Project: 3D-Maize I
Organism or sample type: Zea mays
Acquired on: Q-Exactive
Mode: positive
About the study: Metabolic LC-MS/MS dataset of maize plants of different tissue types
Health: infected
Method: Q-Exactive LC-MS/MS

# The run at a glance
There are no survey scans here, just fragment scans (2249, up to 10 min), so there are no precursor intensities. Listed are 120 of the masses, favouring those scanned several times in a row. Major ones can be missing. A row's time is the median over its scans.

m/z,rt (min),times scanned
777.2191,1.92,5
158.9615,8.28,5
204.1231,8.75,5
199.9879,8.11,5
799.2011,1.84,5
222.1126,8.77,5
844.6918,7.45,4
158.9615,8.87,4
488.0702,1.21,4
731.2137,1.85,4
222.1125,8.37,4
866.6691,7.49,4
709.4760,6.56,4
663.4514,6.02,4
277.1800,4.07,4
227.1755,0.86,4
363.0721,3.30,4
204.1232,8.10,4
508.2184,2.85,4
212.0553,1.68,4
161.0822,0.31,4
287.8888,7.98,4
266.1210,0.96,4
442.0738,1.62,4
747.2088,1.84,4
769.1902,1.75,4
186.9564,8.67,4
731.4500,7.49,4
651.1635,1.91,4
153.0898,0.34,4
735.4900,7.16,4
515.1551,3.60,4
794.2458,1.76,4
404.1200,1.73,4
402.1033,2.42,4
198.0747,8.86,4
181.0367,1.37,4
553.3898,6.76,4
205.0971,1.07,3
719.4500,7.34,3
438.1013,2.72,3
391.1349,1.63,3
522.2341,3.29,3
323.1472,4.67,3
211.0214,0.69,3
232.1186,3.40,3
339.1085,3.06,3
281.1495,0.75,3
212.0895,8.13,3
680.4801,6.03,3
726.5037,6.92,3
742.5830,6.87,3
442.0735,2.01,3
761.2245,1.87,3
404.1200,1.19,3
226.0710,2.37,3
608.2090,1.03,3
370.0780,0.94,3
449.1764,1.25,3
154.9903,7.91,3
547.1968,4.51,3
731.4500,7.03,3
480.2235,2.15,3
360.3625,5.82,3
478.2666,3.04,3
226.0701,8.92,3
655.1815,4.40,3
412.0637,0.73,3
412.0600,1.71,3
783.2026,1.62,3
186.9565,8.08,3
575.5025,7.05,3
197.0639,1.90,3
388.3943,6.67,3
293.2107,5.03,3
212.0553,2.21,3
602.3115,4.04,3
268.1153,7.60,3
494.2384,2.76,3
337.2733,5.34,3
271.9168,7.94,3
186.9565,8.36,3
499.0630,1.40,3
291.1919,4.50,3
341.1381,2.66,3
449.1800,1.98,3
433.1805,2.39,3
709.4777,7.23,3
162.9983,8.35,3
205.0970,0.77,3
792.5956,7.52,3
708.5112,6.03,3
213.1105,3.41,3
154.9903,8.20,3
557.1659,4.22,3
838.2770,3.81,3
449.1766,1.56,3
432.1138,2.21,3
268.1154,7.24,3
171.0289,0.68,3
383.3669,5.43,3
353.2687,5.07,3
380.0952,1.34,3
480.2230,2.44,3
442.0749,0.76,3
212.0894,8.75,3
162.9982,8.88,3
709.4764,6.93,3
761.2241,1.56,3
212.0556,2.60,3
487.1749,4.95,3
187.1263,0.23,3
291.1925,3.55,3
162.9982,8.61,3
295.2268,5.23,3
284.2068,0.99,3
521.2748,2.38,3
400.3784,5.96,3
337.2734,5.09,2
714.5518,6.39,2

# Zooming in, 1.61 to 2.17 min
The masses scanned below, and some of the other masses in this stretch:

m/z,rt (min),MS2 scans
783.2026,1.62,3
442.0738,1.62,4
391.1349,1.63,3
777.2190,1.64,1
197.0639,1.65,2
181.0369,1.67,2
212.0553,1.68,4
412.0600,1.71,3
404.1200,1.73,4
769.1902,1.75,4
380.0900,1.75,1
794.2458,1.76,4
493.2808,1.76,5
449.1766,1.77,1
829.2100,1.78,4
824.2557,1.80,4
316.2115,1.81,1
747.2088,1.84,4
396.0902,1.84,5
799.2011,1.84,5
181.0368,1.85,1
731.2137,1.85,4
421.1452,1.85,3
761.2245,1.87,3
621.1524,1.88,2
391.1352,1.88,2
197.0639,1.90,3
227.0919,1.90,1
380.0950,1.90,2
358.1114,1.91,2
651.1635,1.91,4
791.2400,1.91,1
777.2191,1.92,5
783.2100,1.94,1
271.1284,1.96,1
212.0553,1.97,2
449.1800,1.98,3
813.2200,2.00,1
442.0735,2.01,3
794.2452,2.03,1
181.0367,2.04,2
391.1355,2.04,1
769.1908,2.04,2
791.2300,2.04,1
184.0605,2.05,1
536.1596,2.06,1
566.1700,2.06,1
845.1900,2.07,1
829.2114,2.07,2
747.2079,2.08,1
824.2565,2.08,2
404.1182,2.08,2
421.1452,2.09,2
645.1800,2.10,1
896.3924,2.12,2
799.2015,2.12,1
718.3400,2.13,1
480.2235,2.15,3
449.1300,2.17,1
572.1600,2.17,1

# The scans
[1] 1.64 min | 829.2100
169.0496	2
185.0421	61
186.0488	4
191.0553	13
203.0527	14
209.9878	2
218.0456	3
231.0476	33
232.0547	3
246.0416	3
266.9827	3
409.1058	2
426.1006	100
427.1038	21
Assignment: Ion formula probably C32H42N2NaO22+. Confidence 0.54.
Assigned peaks: 185.0421 C6H10NaO5+; 191.0553 C7H11O6+; 203.0527 C6H12NaO6+

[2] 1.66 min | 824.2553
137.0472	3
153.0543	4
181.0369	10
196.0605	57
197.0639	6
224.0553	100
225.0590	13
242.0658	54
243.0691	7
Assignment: Likely formula C16H21NO11 ([2M+NH4]+, ion C32H46N3O22+). This ion alone may not settle the call. Confidence 0.86.
Assigned peaks: 196.0605 C9H10NO4+; 224.0553 C10H10NO5+; 242.0658 C10H12NO6+

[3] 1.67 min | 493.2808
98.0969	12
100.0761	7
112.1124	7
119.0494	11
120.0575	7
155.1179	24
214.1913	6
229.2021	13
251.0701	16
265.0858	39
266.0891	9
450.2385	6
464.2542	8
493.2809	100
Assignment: Tentatively O=C1C2c3cc(ccc3OC2c2ccc(O)cc2)C2CC(O)=NCCCN1CCCCNCCCN2 or a related isomer (C28H36N4O4, [M+H]+). Confidence 0.52. Class: 2-arylbenzofuran flavonoids.
Assigned peaks: 98.0969 C6H12N+; 100.0761 C5H10NO+; 112.1124 C7H14N+; 119.0494 C8H7O+; 120.0575 C8H8O+•; 155.1179 C8H15N2O+; 214.1913 C11H24N3O+; 229.2021 C11H25N4O+; 450.2385 C26H32N3O4+; 464.2542 C27H34N3O4+; 493.2809 precursor
Chance of each structure for C28H36N4O4 [M+H]+: O=C1C2c3cc(ccc3OC2c2ccc(O)cc2)C2CC(O)=NCCCN1CCCCNCCCN2 0.35; O=C1CC2NCCCNCCCCN(CCCN1)C(=O)C=Cc1ccc(O)c(c1)Oc1ccc2cc1 0.12; O=C1CC2NCCCNCCCCN(CCCN1)C(=O)C1c3c(cccc32)OC1c1ccc(O)cc1 0.11; O=C1CC2NCCCCNCCCN(CCCN1)C(=O)C1c3cc2ccc3OC1c1ccc(O)cc1 0.06; none of these 0.36

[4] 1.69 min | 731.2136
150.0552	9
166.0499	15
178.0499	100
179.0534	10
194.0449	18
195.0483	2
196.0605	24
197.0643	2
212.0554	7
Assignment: Formula: undetermined. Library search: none.

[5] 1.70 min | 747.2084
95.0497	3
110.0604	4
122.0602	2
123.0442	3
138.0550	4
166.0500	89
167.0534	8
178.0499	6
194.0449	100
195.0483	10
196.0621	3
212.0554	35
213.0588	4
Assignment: Ion formula probably C30H39N2O20+. Confidence 0.88.
Assigned peaks: 110.0604 C6H8NO+; 138.0550 C7H8NO2+; 166.0500 C8H8NO3+; 178.0499 C9H8NO3+; 194.0449 C9H8NO4+; 212.0554 C9H10NO5+

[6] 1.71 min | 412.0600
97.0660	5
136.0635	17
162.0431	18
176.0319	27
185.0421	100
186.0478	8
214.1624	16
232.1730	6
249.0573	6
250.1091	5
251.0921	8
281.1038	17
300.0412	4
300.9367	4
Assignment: Candidate ion formulas, none certain: C14H19N3NaO6S2+, score 0.11. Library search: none.

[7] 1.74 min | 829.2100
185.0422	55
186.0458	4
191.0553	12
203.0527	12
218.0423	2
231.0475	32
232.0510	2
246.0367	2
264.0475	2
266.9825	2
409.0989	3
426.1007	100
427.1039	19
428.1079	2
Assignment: Ion formula probably C32H42N2NaO22+. Confidence 0.54.
Assigned peaks: 185.0422 C6H10NaO5+; 191.0553 C7H11O6+; 203.0527 C6H12NaO6+; 426.1007 C16H21NNaO11+

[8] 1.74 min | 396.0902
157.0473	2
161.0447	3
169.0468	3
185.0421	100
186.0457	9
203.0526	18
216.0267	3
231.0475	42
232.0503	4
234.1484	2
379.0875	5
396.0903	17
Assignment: [M+Na]+ of C15H19NO10; probably DIMBOA + O-Hex, COc1ccc2c(c1)OC(OC1OC(CO)C(O)C(O)C1O)C(=O)N2O or a near isomer. Confidence 0.86.
Assigned peaks: 185.0421 C6H10NaO5+; 203.0526 C6H12NaO6+; 231.0475 C7H12NaO7+; 396.0903 precursor

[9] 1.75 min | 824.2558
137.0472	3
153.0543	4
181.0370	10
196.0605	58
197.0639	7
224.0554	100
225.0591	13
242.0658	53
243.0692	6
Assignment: Likely formula C16H21NO11 ([2M+NH4]+, ion C32H46N3O22+). This ion alone may not settle the call. Confidence 0.87.
Assigned peaks: 153.0543 C8H9O3+; 196.0605 C9H10NO4+; 224.0554 C10H10NO5+; 242.0658 C10H12NO6+

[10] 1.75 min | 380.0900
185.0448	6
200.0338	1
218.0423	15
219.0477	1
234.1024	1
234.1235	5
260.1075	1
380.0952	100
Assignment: Candidate ion formulas, none certain: C16H18N3O6S+, score 0.16. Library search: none.

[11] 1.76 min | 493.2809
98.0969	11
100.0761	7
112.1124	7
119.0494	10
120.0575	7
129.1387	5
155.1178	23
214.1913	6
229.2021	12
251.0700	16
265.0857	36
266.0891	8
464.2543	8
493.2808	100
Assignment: Tentatively O=C1C2c3cc(ccc3OC2c2ccc(O)cc2)C2CC(O)=NCCCN1CCCCNCCCN2 or a related isomer (C28H36N4O4, [M+H]+). Confidence 0.52.
Assigned peaks: 98.0969 C6H12N+; 100.0761 C5H10NO+; 112.1124 C7H14N+; 119.0494 C8H7O+; 120.0575 C8H8O+•; 129.1387 C7H17N2+; 155.1178 C8H15N2O+; 214.1913 C11H24N3O+; 229.2021 C11H25N4O+; 464.2543 C27H34N3O4+; 493.2808 precursor
Chance of each structure for C28H36N4O4 [M+H]+: O=C1C2c3cc(ccc3OC2c2ccc(O)cc2)C2CC(O)=NCCCN1CCCCNCCCN2 0.35; O=C1CC2NCCCNCCCCN(CCCN1)C(=O)C=Cc1ccc(O)c(c1)Oc1ccc2cc1 0.12; O=C1CC2NCCCNCCCCN(CCCN1)C(=O)C1c3c(cccc32)OC1c1ccc(O)cc1 0.11; O=C1CC2NCCCCNCCCN(CCCN1)C(=O)C1c3cc2ccc3OC1c1ccc(O)cc1 0.06; none of these 0.36

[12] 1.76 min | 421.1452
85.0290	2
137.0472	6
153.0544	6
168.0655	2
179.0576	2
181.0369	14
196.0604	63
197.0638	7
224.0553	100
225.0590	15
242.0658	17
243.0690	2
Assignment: [M+NH4]+ of C16H21NO11; probably COc1ccc2c(c1OC)OC(OC1OC(CO)C(O)C(O)C1O)C(=O)N2O or a near isomer. Confidence 0.72. Class: Organooxygen compounds.
Assigned peaks: 153.0544 C8H9O3+; 181.0369 C8H7NO4+•; 196.0604 C9H10NO4+; 224.0553 C10H10NO5+; 242.0658 C10H12NO6+

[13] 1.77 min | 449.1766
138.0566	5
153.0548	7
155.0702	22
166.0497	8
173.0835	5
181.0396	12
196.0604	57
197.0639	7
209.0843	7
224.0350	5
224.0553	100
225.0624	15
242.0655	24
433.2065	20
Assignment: Likely formula C18H25NO11 ([M+NH4]+, ion C18H29N2O11+). Confidence 0.72.
Assigned peaks: 153.0548 C8H9O3+; 155.0702 C8H11O3+; 166.0497 C8H8NO3+; 196.0604 C9H10NO4+; 224.0553 C10H10NO5+

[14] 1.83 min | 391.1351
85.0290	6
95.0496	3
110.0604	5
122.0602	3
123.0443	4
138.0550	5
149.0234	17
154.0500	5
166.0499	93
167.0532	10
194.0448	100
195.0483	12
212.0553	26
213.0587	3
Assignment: [M+NH4]+ of C15H19NO10: DIMBOA + O-Hex, COc1ccc2c(c1)OC(OC1OC(CO)C(O)C(O)C1O)C(=O)N2O, or an isomer much like it. Confidence 0.90.
Assigned peaks: 85.0290 C4H5O2+; 110.0604 C6H8NO+; 123.0443 C7H7O2+; 138.0550 C7H8NO2+; 149.0234 C8H5O3+; 154.0500 C7H8NO3+; 166.0499 C8H8NO3+; 194.0448 C9H8NO4+; 212.0553 C9H10NO5+

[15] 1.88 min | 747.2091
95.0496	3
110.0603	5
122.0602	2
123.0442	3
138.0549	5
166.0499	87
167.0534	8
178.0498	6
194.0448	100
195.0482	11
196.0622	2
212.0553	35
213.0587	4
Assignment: Elutes with scan 14, and together they fit one molecule, C15H19NO10, as [M+NH4]+ there and [2M+H]+ here. So this ion is probably C30H39N2O20+.
Assigned peaks: 110.0603 C6H8NO+; 138.0549 C7H8NO2+; 166.0499 C8H8NO3+; 178.0498 C9H8NO3+; 194.0448 C9H8NO4+; 212.0553 C9H10NO5+

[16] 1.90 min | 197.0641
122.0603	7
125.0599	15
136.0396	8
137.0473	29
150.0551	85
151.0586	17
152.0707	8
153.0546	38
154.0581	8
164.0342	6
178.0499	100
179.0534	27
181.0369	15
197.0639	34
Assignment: Tentatively 2-Hydroxy-7-methoxy-2H-1,4-benzoxazin-3(4H)-one, COc1ccc2c(c1)OC(O)C(=O)N2 (C9H9NO4, [M+H]+). The selected precursor is its M+1 isotope peak. Confidence 0.50.

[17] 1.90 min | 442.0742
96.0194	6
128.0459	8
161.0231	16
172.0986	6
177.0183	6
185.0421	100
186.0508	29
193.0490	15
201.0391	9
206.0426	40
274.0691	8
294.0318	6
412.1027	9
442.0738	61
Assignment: Ion formula probably C16H21KNO11+. This ion alone may not settle the call.

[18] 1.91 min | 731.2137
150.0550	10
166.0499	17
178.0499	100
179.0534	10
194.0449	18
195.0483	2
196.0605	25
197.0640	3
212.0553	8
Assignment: Formula: undetermined. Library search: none.

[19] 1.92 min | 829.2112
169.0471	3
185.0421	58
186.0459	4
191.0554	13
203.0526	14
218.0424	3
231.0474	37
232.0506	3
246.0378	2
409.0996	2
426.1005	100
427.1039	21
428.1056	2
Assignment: Ion formula probably C32H42N2NaO22+. Confidence 0.54.
Assigned peaks: 191.0554 C7H11O6+

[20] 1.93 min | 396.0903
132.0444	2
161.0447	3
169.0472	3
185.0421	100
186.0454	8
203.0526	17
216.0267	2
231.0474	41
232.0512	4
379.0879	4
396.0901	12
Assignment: [M+Na]+ of C15H19NO10; probably DIMBOA + O-Hex, COc1ccc2c(c1)OC(OC1OC(CO)C(O)C(O)C1O)C(=O)N2O or a near isomer. Confidence 0.85.
Assigned peaks: 185.0421 C6H10NaO5+; 203.0526 C6H12NaO6+; 231.0474 C7H12NaO7+; 396.0901 precursor

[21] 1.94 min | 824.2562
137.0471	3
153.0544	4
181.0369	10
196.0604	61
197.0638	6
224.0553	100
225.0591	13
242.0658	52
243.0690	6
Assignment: Likely formula C16H21NO11 ([2M+NH4]+, ion C32H46N3O22+). This ion alone may not settle the call. Confidence 0.82.
Assigned peaks: 196.0604 C9H10NO4+; 224.0553 C10H10NO5+; 242.0658 C10H12NO6+

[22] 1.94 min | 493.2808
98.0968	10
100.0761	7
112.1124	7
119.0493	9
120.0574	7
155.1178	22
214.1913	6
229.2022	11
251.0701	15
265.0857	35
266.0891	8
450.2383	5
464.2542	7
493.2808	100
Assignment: Tentatively O=C1C2c3cc(ccc3OC2c2ccc(O)cc2)C2CC(O)=NCCCN1CCCCNCCCN2 or a related isomer (C28H36N4O4, [M+H]+). Confidence 0.52. Class: 2-arylbenzofuran flavonoids.
Assigned peaks: 98.0968 C6H12N+; 100.0761 C5H10NO+; 112.1124 C7H14N+; 119.0493 C8H7O+; 120.0574 C8H8O+•; 155.1178 C8H15N2O+; 214.1913 C11H24N3O+; 229.2022 C11H25N4O+; 450.2383 C26H32N3O4+; 464.2542 C27H34N3O4+; 493.2808 precursor
Chance of each structure for C28H36N4O4 [M+H]+: O=C1C2c3cc(ccc3OC2c2ccc(O)cc2)C2CC(O)=NCCCN1CCCCNCCCN2 0.35; O=C1CC2NCCCNCCCCN(CCCN1)C(=O)C=Cc1ccc(O)c(c1)Oc1ccc2cc1 0.12; O=C1CC2NCCCNCCCCN(CCCN1)C(=O)C1c3c(cccc32)OC1c1ccc(O)cc1 0.11; O=C1CC2NCCCCNCCCN(CCCN1)C(=O)C1c3cc2ccc3OC1c1ccc(O)cc1 0.06; none of these 0.36

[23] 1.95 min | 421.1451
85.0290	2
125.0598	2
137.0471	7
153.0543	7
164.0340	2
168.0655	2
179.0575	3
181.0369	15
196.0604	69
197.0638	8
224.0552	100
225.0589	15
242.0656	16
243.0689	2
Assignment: [M+NH4]+ of C16H21NO11; probably COc1ccc2c(c1OC)OC(OC1OC(CO)C(O)C(O)C1O)C(=O)N2O or a near isomer. Confidence 0.72.
Assigned peaks: 153.0543 C8H9O3+; 181.0369 C8H7NO4+•; 196.0604 C9H10NO4+; 224.0552 C10H10NO5+; 242.0656 C10H12NO6+

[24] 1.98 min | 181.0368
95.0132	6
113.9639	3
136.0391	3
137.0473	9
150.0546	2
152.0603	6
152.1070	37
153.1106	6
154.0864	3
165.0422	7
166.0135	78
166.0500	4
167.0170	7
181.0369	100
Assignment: Mass differences fit CO2 to 137.0473. Formula: undetermined. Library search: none.

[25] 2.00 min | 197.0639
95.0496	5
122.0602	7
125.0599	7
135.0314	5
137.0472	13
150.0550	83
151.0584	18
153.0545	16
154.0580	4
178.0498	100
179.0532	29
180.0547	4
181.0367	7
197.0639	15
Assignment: Tentatively 2-Hydroxy-7-methoxy-2H-1,4-benzoxazin-3(4H)-one, COc1ccc2c(c1)OC(O)C(=O)N2 (C9H9NO4, [M+H]+). The selected precursor is its M+1 isotope peak. Confidence 0.51.

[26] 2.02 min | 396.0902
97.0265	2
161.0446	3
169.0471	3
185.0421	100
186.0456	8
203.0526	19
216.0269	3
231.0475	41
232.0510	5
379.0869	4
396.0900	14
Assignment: [M+Na]+ of C15H19NO10; probably DIMBOA + O-Hex, COc1ccc2c(c1)OC(OC1OC(CO)C(O)C(O)C1O)C(=O)N2O or a near isomer. Confidence 0.86.
Assigned peaks: 185.0421 C6H10NaO5+; 203.0526 C6H12NaO6+; 231.0475 C7H12NaO7+; 396.0900 precursor

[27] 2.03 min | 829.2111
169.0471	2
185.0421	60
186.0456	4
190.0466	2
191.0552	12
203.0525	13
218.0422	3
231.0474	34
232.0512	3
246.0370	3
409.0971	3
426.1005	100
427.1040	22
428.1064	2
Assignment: Ion formula probably C32H42N2NaO22+. Confidence 0.54. Class: Organooxygen compounds.
Assigned peaks: 185.0421 C6H10NaO5+; 191.0552 C7H11O6+

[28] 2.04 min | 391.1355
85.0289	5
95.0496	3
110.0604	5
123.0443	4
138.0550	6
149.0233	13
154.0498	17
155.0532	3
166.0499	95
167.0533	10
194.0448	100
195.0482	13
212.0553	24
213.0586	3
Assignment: [M+NH4]+ of C15H19NO10: DIMBOA + O-Hex, COc1ccc2c(c1)OC(OC1OC(CO)C(O)C(O)C1O)C(=O)N2O, or an isomer much like it. Confidence 0.90.
Assigned peaks: 85.0289 C4H5O2+; 110.0604 C6H8NO+; 123.0443 C7H7O2+; 138.0550 C7H8NO2+; 149.0233 C8H5O3+; 154.0498 C7H8NO3+; 166.0499 C8H8NO3+; 194.0448 C9H8NO4+; 212.0553 C9H10NO5+

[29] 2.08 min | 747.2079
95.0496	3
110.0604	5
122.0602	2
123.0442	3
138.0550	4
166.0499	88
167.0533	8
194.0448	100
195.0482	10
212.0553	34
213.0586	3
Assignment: Appears at about the same time as scan 28, and the two masses fit one molecule, C15H19NO10, as [M+NH4]+ there and [2M+H]+ here. So this ion is probably C30H39N2O20+.
Assigned peaks: 110.0604 C6H8NO+; 138.0550 C7H8NO2+; 166.0499 C8H8NO3+; 194.0448 C9H8NO4+; 212.0553 C9H10NO5+

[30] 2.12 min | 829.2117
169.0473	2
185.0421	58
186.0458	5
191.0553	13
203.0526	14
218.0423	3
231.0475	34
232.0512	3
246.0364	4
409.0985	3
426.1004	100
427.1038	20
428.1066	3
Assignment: Ion formula probably C32H42N2NaO22+. Confidence 0.54. Class: Organooxygen compounds.
Assigned peaks: 185.0421 C6H10NaO5+; 191.0553 C7H11O6+

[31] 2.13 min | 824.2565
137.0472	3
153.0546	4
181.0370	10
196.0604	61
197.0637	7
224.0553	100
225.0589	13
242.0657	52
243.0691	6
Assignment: Likely formula C16H21NO11 ([2M+NH4]+, ion C32H46N3O22+). This ion alone may not settle the call. Confidence 0.78.
Assigned peaks: 153.0546 C8H9O3+; 196.0604 C9H10NO4+; 224.0553 C10H10NO5+; 242.0657 C10H12NO6+

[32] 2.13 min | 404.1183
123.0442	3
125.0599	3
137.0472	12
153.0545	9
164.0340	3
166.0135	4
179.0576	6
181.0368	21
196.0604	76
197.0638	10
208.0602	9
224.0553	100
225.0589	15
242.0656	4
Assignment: Tentatively COc1ccc2c(c1OC)OC(OC1OC(CO)C(O)C(O)C1O)C(=O)N2O or a related isomer (C16H21NO11, [M+H]+). Confidence 0.58.
Assigned peaks: 137.0472 C7H7NO2+•; 153.0545 C8H9O3+; 181.0368 C8H7NO4+•; 196.0604 C9H10NO4+; 208.0602 C10H10NO4+; 224.0553 C10H10NO5+; 242.0656 C10H12NO6+

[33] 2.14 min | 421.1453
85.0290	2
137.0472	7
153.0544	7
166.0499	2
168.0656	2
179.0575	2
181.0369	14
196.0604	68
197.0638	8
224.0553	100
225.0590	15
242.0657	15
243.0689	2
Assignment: [M+NH4]+ of C16H21NO11; probably COc1ccc2c(c1OC)OC(OC1OC(CO)C(O)C(O)C1O)C(=O)N2O or a near isomer. Confidence 0.72.
Assigned peaks: 153.0544 C8H9O3+; 181.0369 C8H7NO4+•; 196.0604 C9H10NO4+; 224.0553 C10H10NO5+; 242.0657 C10H12NO6+

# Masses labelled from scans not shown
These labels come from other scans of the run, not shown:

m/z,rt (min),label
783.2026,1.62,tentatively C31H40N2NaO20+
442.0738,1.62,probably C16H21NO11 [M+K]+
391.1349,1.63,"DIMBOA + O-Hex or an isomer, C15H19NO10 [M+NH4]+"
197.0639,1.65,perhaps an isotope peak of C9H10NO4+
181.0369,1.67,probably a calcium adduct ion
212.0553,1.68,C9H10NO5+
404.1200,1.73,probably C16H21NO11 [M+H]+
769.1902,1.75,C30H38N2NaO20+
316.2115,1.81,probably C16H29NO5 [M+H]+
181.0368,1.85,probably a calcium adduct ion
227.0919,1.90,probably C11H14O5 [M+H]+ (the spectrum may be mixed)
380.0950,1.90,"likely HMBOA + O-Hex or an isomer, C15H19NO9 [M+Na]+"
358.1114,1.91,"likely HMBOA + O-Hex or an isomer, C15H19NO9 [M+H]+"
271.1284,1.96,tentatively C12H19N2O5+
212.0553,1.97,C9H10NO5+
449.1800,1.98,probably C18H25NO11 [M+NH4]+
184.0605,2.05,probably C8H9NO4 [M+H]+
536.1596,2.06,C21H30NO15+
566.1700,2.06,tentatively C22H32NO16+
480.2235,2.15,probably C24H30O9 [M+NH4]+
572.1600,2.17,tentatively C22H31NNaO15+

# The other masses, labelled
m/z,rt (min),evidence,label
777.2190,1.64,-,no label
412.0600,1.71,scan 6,no label
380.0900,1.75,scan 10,no label
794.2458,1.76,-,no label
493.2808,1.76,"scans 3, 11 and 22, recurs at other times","tentatively O=C1C2c3cc(ccc3OC2c2ccc(O)cc2)C2CC(O)=NCCCN1CCCCNCCCN2 or an isomer, C28H36N4O4 [M+H]+ (perhaps background, or a peak's tail)"
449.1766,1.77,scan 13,probably C18H25NO11 [M+NH4]+
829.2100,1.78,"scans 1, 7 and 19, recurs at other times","tentatively C32H42N2NaO22+ (perhaps background, or a peak's tail)"
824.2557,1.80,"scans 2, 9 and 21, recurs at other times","probably C16H21NO11 [2M+NH4]+ (perhaps background, or a peak's tail)"
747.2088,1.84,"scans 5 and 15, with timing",probably [2M+H]+ of the molecule that gives 391.1352 (DIMBOA + O-Hex or an isomer)
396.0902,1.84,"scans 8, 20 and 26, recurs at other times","likely DIMBOA + O-Hex or an isomer, C15H19NO10 [M+Na]+ (perhaps background, or a peak's tail)"
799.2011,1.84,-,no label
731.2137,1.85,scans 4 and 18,no label
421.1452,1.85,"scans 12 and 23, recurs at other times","likely COc1ccc2c(c1OC)OC(OC1OC(CO)C(O)C(O)C1O)C(=O)N2O or an isomer, C16H21NO11 [M+NH4]+ (perhaps background, or a peak's tail)"
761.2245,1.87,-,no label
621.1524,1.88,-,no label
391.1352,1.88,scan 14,"DIMBOA + O-Hex or an isomer, C15H19NO10 [M+NH4]+"
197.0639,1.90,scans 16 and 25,perhaps an isotope peak of C9H10NO4+
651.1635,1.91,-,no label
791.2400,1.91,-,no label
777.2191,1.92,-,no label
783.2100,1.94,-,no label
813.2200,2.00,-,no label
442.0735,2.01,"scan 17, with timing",probably [M+K]+ of the molecule that gives 404.1182 (C16H21NO11)
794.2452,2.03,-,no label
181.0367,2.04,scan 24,no label
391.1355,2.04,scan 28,"DIMBOA + O-Hex or an isomer, C15H19NO10 [M+NH4]+"
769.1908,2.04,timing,probably [2M+Na]+ of the molecule that gives 391.1355 (DIMBOA + O-Hex or an isomer)
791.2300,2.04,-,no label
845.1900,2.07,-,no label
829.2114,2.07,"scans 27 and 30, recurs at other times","tentatively C32H42N2NaO22+ (perhaps background, or a peak's tail)"
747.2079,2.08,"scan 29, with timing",probably [2M+H]+ of the molecule that gives 391.1355 (DIMBOA + O-Hex or an isomer)
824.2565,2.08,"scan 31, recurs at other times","probably C16H21NO11 [2M+NH4]+ (perhaps background, or a peak's tail)"
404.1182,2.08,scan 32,"tentatively COc1ccc2c(c1OC)OC(OC1OC(CO)C(O)C(O)C1O)C(=O)N2O or an isomer, C16H21NO11 [M+H]+"
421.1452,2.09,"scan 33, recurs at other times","likely COc1ccc2c(c1OC)OC(OC1OC(CO)C(O)C(O)C1O)C(=O)N2O or an isomer, C16H21NO11 [M+NH4]+ (perhaps background, or a peak's tail)"
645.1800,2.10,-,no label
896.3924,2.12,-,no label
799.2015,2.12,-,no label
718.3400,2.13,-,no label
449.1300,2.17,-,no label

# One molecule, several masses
- At 1.88 min, 2 masses probably come from one molecule, DIMBOA + O-Hex or an isomer (C15H19NO10): 391.1352 [M+NH4]+ and 747.2088 [2M+H]+.
- At 2.04 min, 3 masses probably come from one molecule, DIMBOA + O-Hex or an isomer (C15H19NO10): 391.1355 [M+NH4]+, 747.2079 [2M+H]+ and 769.1908 [2M+Na]+.
- At 2.08 min, 2 masses probably come from one molecule, tentatively COc1ccc2c(c1OC)OC(OC1OC(CO)C(O)C(O)C1O)C(=O)N2O or an isomer (C16H21NO11): 404.1182 [M+H]+ and 442.0735 [M+K]+.